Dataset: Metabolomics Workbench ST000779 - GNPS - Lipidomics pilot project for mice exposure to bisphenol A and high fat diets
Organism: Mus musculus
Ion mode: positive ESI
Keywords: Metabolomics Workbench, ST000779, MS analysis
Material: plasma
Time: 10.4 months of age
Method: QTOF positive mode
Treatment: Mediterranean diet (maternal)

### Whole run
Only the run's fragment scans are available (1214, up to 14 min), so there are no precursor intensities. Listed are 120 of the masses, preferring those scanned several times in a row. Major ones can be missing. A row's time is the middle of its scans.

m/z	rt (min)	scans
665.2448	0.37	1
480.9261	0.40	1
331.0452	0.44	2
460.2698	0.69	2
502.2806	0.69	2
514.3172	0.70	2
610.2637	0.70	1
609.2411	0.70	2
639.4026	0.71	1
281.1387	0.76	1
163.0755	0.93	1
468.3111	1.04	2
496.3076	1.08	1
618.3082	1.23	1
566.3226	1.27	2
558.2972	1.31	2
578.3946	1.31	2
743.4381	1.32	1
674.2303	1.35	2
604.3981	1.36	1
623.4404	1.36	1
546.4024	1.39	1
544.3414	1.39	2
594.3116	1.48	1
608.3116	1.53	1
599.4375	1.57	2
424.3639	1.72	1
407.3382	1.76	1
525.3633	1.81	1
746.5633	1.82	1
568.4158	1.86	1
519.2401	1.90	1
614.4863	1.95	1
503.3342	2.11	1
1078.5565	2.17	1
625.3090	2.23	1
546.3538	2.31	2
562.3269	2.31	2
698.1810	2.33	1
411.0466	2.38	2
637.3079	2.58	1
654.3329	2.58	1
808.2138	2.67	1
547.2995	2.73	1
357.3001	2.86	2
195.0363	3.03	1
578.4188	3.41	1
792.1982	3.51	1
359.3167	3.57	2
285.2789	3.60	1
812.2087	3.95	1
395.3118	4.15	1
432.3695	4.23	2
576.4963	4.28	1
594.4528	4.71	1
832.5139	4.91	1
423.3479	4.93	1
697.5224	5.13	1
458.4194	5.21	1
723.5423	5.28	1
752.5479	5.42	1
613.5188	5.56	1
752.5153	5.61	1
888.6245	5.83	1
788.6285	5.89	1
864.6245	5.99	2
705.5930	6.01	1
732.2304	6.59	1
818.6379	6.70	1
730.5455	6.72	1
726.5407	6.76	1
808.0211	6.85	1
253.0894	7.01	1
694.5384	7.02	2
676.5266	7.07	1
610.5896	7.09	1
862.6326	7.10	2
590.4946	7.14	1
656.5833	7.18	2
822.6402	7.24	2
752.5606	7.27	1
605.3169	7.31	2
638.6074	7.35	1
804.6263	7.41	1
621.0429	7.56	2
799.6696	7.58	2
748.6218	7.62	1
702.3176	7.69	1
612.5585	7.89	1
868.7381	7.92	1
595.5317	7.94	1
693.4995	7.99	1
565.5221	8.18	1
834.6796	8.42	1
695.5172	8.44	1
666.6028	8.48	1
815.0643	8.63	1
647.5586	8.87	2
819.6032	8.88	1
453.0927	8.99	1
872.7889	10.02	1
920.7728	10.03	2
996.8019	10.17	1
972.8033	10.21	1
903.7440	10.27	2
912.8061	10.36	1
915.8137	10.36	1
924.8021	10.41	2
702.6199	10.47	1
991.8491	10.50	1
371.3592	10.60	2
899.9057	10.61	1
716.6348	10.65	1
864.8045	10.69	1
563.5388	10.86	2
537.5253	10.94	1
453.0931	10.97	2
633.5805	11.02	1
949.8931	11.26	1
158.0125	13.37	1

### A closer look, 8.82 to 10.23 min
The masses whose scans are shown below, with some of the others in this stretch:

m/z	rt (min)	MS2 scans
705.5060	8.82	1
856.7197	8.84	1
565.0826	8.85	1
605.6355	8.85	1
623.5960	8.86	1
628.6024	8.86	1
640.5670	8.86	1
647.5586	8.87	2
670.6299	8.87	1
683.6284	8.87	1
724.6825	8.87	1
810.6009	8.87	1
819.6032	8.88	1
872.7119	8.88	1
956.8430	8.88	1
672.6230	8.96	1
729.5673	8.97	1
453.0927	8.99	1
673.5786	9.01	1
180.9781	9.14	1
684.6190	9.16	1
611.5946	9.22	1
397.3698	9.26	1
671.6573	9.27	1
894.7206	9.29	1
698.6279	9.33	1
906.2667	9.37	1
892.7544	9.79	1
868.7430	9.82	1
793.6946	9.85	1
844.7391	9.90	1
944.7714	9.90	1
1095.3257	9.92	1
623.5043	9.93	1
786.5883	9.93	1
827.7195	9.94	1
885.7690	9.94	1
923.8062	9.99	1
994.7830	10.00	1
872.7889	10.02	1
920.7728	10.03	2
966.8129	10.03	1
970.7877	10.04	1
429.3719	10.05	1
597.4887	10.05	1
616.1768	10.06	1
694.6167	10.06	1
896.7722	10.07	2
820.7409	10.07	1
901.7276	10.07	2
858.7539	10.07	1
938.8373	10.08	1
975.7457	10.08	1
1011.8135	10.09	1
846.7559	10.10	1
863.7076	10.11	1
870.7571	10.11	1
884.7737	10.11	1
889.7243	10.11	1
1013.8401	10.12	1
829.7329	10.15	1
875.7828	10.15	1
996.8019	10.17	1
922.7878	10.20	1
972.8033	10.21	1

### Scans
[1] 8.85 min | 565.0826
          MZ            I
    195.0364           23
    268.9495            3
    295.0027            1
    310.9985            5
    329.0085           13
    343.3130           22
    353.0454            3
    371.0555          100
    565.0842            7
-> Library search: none. Tentative formulas, best first: C16H27N2O16P2+ 0.11.

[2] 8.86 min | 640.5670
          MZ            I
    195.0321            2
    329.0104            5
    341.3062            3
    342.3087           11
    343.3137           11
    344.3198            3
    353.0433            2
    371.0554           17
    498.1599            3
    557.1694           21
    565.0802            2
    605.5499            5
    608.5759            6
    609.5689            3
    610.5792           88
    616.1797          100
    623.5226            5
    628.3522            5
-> Tentative composition C42H74NO3+. A better scan would help confirm this. Much of the strong signal is not assigned to this ion.

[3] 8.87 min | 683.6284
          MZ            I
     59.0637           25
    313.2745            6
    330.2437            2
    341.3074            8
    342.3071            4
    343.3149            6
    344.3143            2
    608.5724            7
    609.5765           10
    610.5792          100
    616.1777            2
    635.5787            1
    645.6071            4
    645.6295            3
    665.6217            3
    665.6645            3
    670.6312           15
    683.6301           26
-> Likely inorganic or metal-containing ion. (p = 0.65)

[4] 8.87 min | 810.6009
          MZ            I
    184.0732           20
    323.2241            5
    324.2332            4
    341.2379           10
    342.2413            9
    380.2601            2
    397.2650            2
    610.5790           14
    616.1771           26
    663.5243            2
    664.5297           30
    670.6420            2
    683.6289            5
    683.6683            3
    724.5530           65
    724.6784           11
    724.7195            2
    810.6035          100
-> Tentative composition C46H85NO8P+.

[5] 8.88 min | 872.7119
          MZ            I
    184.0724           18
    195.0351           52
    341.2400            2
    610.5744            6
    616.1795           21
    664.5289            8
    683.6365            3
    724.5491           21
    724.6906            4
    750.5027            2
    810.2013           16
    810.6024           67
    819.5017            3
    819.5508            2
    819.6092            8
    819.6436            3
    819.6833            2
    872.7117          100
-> Tentative composition C50H99NO8P+.

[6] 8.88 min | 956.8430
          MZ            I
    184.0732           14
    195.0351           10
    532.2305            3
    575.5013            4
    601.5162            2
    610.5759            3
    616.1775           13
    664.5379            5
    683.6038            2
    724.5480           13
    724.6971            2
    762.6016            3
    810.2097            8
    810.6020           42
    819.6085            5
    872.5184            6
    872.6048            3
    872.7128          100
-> Tentative composition C57H115NO7P+. Much of the strong signal is not assigned to this ion.

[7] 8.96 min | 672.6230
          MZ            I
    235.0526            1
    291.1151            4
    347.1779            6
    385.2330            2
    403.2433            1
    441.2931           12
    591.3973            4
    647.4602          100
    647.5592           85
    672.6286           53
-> Tentative composition C42H83NNaO3+. Another ion of the same compound would help confirm this. Much of the strong signal is not assigned to this ion.

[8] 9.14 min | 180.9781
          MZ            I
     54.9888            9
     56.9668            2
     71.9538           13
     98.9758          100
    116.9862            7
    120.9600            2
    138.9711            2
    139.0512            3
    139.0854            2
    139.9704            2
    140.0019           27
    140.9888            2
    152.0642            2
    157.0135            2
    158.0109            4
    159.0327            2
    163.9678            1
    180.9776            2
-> Likely inorganic or metal-containing ion. (p = 0.80)

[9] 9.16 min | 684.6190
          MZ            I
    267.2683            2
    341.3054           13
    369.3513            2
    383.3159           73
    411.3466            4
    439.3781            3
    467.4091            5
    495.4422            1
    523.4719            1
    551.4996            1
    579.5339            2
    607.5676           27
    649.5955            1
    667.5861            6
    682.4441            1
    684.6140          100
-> Tentative composition C41H82NO6+.
Annotated peaks:
684.6140: precursor
667.5861: C41H79O6+ (loss of NH3)
607.5676: C39H75O4+ (loss of C2H7NO2)
467.4091: C29H55O4+
439.3781: C27H51O4+
411.3466: C25H47O4+
383.3159: C23H43O4+
341.3054: C21H41O3+

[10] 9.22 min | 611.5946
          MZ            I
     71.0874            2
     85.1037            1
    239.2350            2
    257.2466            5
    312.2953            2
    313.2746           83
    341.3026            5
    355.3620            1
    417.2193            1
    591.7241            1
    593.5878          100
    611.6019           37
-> Tentative composition C39H79O4+. (p = 0.82). Class: Glycerolipids.
Annotated peaks:
611.6019: precursor
593.5878: C39H77O3+ (loss of H2O)
313.2746: C19H37O3+
257.2466: C16H33O2+

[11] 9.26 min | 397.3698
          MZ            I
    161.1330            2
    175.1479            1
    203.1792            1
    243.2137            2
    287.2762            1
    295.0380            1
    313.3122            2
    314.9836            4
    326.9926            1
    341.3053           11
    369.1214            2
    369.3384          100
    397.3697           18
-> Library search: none. Tentative formulas, best first: C25H49O3+ 0.68. If C25H49O3+: assigned product ions: 369.3384 C23H45O3+, 341.3053 C21H41O3+. Losses from the precursor: C2H4 to 369.3384.

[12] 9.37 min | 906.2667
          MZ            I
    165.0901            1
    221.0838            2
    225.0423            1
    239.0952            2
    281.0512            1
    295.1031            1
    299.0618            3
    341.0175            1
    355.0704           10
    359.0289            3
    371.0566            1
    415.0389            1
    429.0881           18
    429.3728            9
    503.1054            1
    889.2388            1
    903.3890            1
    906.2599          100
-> Likely siloxane background ion. A better scan would help confirm this. (p = 0.93)

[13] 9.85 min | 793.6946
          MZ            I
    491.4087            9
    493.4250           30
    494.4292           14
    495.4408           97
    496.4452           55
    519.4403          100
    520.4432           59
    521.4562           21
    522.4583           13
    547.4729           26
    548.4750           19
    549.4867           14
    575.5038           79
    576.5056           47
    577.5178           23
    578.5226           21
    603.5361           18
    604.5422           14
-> Tentative composition C49H93O7+. (p = 0.55).
Annotated peaks:
604.5422: C39H72O4+•
603.5361: C39H71O4+
577.5178: C37H69O4+
575.5038: C37H67O4+
549.4867: C35H65O4+
547.4729: C35H63O4+
521.4562: C33H61O4+
519.4403: C33H59O4+
495.4408: C31H59O4+
493.4250: C31H57O4+
491.4087: C31H55O4+

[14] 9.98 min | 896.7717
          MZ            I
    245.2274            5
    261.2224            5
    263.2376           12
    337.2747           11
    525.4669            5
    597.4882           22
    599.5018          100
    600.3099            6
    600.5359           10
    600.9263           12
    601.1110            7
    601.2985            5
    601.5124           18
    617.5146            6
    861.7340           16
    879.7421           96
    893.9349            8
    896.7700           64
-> triacylglycerol; TG 54:6; C57H98O6; [M+NH4]+. Sum composition; the individual chains are not resolved.
Annotated peaks:
896.7700: precursor
879.7421: C57H99O6+ (loss of NH3)
861.7340: C57H97O5+ (loss of H2O + NH3)
617.5146: C39H69O5+
600.5359: C39H70NO3+
599.5018: C39H67O4+
597.4882: C39H65O4+
525.4669: C36H61O2+
337.2747: C21H37O3+
263.2376: C18H31O+
261.2224: C18H29O+
245.2274: C18H29+

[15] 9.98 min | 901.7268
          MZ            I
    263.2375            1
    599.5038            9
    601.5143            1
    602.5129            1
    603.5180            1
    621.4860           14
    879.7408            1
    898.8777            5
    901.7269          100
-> Appears at about the same time as scan 14, and the two masses fit one molecule, C57H98O6, as [M+NH4]+ there and [M+Na]+ here. So this ion is probably C57H98NaO6+.
Annotated peaks:
901.7269: precursor
603.5180: C42H67O2+
263.2375: C18H31O+

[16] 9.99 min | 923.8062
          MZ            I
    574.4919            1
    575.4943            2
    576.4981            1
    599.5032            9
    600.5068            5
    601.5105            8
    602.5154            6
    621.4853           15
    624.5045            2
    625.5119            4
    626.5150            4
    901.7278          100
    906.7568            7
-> Tentative composition C60H107O6+. Much of the strong signal is not assigned to this ion.

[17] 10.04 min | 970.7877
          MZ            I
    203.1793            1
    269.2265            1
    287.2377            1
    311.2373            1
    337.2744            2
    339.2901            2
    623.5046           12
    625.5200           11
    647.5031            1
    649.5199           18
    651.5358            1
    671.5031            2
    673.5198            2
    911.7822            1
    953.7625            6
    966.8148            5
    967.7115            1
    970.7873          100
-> [M+NH4]+ of TG 60:11, C63H100O6 (rule-based lipid annotation).
Annotated peaks:
970.7873: precursor
953.7625: C63H101O6+ (loss of NH3)
911.7822: C62H103O4+ (loss of CHNO2)
673.5198: C45H69O4+
671.5031: C45H67O4+
651.5358: C43H71O4+
649.5199: C43H69O4+
647.5031: C43H67O4+
625.5200: C41H69O4+
623.5046: C41H67O4+
339.2901: C21H39O3+
337.2744: C21H37O3+
287.2377: C20H31O+
269.2265: C20H29+
203.1793: C15H23+

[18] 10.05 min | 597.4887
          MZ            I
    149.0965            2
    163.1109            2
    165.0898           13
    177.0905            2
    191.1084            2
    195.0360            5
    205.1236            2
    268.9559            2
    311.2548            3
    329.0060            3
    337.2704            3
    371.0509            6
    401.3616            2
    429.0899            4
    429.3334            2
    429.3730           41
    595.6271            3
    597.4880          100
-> Tentative composition C39H65O4+. (p = 0.53).
Annotated peaks:
597.4880: precursor
429.3730: C29H49O2+
205.1236: C13H17O2+
177.0905: C11H13O2+
149.0965: C10H13O+

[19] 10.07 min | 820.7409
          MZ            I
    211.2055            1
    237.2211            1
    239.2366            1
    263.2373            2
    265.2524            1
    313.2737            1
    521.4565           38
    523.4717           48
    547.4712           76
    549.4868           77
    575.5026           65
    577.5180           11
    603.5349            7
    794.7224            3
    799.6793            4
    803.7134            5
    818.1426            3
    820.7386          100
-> Level 3: TG 48:2 | C51H94O6 | [M+NH4]+.
Annotated peaks:
820.7386: precursor
803.7134: C51H95O6+ (loss of NH3)
794.7224: C49H96NO6+ (loss of C2H2)
603.5349: C39H71O4+
577.5180: C37H69O4+
575.5026: C37H67O4+
549.4868: C35H65O4+
547.4712: C35H63O4+
523.4717: C33H63O4+
521.4565: C33H61O4+

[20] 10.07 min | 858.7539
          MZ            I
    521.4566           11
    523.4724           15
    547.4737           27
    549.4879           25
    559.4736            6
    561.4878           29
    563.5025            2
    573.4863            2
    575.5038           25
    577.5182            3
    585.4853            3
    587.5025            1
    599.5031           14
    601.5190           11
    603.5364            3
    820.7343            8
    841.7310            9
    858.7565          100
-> Lipid: TG 51:4 (C54H96O6, [M+NH4]+).
Annotated peaks:
858.7565: precursor
841.7310: C54H97O6+ (loss of NH3)
603.5364: C39H71O4+
601.5190: C39H69O4+
599.5031: C39H67O4+
587.5025: C38H67O4+
577.5182: C37H69O4+
575.5038: C37H67O4+
573.4863: C37H65O4+
563.5025: C36H67O4+
561.4878: C36H65O4+
559.4736: C36H63O4+
549.4879: C35H65O4+
547.4737: C35H63O4+
523.4724: C33H63O4+
521.4566: C33H61O4+

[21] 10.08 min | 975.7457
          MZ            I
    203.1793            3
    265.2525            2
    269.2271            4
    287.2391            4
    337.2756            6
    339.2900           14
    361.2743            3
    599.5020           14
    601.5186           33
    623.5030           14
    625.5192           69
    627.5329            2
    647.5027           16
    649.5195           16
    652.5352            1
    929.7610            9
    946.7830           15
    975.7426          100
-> Appears at about the same time as scan 17, and the two masses fit one molecule, C63H100O6, as [M+NH4]+ there and [M+Na]+ here. The ion is then C63H100NaO6+.
Annotated peaks:
975.7426: precursor
339.2900: C21H39O3+
337.2756: C21H37O3+
287.2391: C20H31O+
269.2271: C20H29+
203.1793: C15H23+

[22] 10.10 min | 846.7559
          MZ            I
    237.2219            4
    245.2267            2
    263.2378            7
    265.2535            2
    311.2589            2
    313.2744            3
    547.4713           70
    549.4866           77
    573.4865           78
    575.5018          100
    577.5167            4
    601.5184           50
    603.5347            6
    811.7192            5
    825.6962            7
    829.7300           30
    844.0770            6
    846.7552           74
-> [M+NH4]+ of TG 50:3, C53H96O6 (rule-based lipid annotation).
Annotated peaks:
846.7552: precursor
829.7300: C53H97O6+ (loss of NH3)
811.7192: C53H95O5+ (loss of H2O + NH3)
603.5347: C39H71O4+
601.5184: C39H69O4+
575.5018: C37H67O4+
573.4865: C37H65O4+
549.4866: C35H65O4+
547.4713: C35H63O4+
263.2378: C18H31O+

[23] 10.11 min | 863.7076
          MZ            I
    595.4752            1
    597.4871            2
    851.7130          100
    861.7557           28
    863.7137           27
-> Appears at about the same time as scan 20, and the two masses fit one molecule, C54H96O6, as [M+NH4]+ there and [M+Na]+ here. The ion is then C54H96NaO6+.

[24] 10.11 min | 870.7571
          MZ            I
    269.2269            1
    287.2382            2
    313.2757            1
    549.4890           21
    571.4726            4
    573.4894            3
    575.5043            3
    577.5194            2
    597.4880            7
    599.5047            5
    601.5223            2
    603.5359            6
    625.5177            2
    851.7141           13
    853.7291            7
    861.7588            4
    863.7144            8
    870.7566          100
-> triacylglycerol; TG 52:5; C55H96O6; [M+NH4]+. Sum composition; the individual chains are not resolved.
Annotated peaks:
870.7566: precursor
853.7291: C55H97O6+ (loss of NH3)
625.5177: C41H69O4+
603.5359: C39H71O4+
601.5223: C39H69O4+
599.5047: C39H67O4+
597.4880: C39H65O4+
577.5194: C37H69O4+
575.5043: C37H67O4+
573.4894: C37H65O4+
571.4726: C37H63O4+
549.4890: C35H65O4+
313.2757: C19H37O3+
287.2382: C20H31O+
269.2269: C20H29+

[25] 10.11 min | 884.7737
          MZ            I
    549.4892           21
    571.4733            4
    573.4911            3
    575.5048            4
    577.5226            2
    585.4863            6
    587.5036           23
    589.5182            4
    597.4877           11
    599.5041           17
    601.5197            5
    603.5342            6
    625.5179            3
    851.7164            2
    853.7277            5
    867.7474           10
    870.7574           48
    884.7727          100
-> Composition C56H102NO6+; not identified further. (p = 0.98).
Annotated peaks:
884.7727: precursor
870.7574: C55H100NO6+ (loss of CH2)
867.7474: C56H99O6+ (loss of NH3)
853.7277: C55H97O6+ (loss of CH5N)
625.5179: C41H69O4+
603.5342: C39H71O4+
601.5197: C39H69O4+
599.5041: C39H67O4+
597.4877: C39H65O4+
589.5182: C38H69O4+
587.5036: C38H67O4+
585.4863: C38H65O4+
575.5048: C37H67O4+
573.4911: C37H65O4+
571.4733: C37H63O4+
549.4892: C35H65O4+

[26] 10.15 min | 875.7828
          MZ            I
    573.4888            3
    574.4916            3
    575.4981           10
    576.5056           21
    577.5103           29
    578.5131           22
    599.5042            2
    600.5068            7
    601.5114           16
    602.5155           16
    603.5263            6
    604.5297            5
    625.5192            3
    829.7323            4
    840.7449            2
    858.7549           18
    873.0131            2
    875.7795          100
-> Tentative composition C54H103N2O6+. Another ion of the same compound would help confirm this. (p = 0.82).
Annotated peaks:
875.7795: precursor
858.7549: C54H100NO6+ (loss of NH3)
840.7449: C54H98NO5+ (loss of H2O + NH3)
829.7323: C53H97O6+ (loss of CH6N2)
625.5192: C36H69N2O6+
604.5297: C38H70NO4+
603.5263: C38H69NO4+•
602.5155: C38H68NO4+
599.5042: C34H67N2O6+
578.5131: C36H68NO4+
577.5103: C36H67NO4+•
575.4981: C32H67N2O6+
573.4888: C37H65O4+

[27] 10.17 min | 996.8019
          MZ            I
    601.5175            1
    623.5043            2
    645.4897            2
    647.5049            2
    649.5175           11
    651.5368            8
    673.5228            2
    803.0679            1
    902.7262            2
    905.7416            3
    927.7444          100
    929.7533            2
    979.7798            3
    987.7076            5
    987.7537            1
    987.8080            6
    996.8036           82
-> Tentative composition C65H106NO6+.
Annotated peaks:
996.8036: precursor
927.7444: C61H99O6+ (loss of C4H7N)
651.5368: C43H71O4+
649.5175: C43H69O4+

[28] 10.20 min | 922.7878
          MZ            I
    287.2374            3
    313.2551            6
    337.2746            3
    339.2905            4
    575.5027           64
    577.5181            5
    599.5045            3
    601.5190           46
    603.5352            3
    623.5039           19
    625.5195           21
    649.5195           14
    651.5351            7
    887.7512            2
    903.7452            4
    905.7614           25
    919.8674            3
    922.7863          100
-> triacylglycerol; TG 56:7; C59H100O6; [M+NH4]+. Only the total of carbons and double bonds is known.
Annotated peaks:
922.7863: precursor
905.7614: C59H101O6+ (loss of NH3)
651.5351: C43H71O4+
649.5195: C43H69O4+
625.5195: C41H69O4+
623.5039: C41H67O4+
603.5352: C39H71O4+
601.5190: C39H69O4+
599.5045: C39H67O4+
577.5181: C37H69O4+
575.5027: C37H67O4+
339.2905: C21H39O3+
337.2746: C21H37O3+
313.2551: C22H33O+
287.2374: C20H31O+

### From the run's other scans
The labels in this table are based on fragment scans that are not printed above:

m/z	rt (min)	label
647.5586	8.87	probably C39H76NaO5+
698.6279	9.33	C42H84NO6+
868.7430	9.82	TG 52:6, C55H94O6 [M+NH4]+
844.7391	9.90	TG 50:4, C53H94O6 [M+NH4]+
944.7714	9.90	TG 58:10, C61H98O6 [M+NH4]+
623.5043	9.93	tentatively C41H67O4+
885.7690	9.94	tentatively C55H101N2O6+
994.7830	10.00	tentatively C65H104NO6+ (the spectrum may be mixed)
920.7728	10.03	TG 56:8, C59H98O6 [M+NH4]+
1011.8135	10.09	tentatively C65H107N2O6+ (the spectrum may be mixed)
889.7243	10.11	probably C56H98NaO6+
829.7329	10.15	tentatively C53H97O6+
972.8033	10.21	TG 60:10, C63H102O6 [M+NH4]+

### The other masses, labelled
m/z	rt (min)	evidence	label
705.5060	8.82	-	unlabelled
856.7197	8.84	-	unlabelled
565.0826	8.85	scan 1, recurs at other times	unlabelled (perhaps background, or a peak's tail)
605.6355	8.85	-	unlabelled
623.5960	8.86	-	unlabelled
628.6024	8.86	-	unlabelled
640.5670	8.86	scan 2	tentatively C42H74NO3+ (the spectrum may be mixed)
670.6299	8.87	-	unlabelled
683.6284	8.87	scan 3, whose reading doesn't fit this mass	unlabelled
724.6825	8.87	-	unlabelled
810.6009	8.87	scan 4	tentatively C46H85NO8P+
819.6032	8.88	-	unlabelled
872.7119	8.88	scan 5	tentatively C50H99NO8P+
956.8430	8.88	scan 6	tentatively C57H115NO7P+ (the spectrum may be mixed)
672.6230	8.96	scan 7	tentatively C42H83NNaO3+ (the spectrum may be mixed)
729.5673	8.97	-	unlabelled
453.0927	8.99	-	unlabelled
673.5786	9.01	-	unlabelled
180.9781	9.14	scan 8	probably an inorganic or metal-containing ion
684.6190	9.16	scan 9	tentatively C41H82NO6+
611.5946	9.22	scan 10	tentatively C39H79O4+
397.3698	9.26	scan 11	unlabelled
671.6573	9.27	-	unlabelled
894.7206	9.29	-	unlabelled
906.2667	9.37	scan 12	probably a siloxane background ion
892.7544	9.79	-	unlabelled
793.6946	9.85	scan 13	tentatively C49H93O7+
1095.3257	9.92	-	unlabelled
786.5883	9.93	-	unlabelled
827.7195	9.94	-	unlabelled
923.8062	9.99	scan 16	tentatively C60H107O6+ (the spectrum may be mixed)
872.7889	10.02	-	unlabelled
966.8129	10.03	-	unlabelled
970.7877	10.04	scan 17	TG 60:11, C63H100O6 [M+NH4]+
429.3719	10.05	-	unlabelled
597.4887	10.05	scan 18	tentatively C39H65O4+
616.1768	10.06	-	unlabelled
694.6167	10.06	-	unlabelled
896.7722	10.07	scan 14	TG 54:6, C57H98O6 [M+NH4]+
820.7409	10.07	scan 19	TG 48:2, C51H94O6 [M+NH4]+
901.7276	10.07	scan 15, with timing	probably [M+Na]+ of the molecule that gives 896.7722 (TG 54:6)
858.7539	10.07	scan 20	TG 51:4, C54H96O6 [M+NH4]+
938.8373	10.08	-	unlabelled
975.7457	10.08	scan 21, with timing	probably [M+Na]+ of the molecule that gives 970.7877 (TG 60:11)
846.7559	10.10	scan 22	TG 50:3, C53H96O6 [M+NH4]+
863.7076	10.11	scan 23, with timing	probably [M+Na]+ of the molecule that gives 858.7539 (TG 51:4)
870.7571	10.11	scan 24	TG 52:5, C55H96O6 [M+NH4]+
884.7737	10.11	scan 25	C56H102NO6+
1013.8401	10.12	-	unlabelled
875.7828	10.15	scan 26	tentatively C54H103N2O6+
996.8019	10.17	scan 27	tentatively C65H106NO6+
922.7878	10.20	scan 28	TG 56:7, C59H100O6 [M+NH4]+

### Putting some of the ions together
- At 10.04 min, 2 masses probably come from one molecule, TG 60:11 (C63H100O6): 970.7877 [M+NH4]+ and 975.7457 [M+Na]+.
- At 10.07 min, 2 masses probably come from one molecule, TG 54:6 (C57H98O6): 896.7722 [M+NH4]+ and 901.7276 [M+Na]+.
- At 10.07 min, 2 masses probably come from one molecule, TG 51:4 (C54H96O6): 858.7539 [M+NH4]+ and 863.7076 [M+Na]+.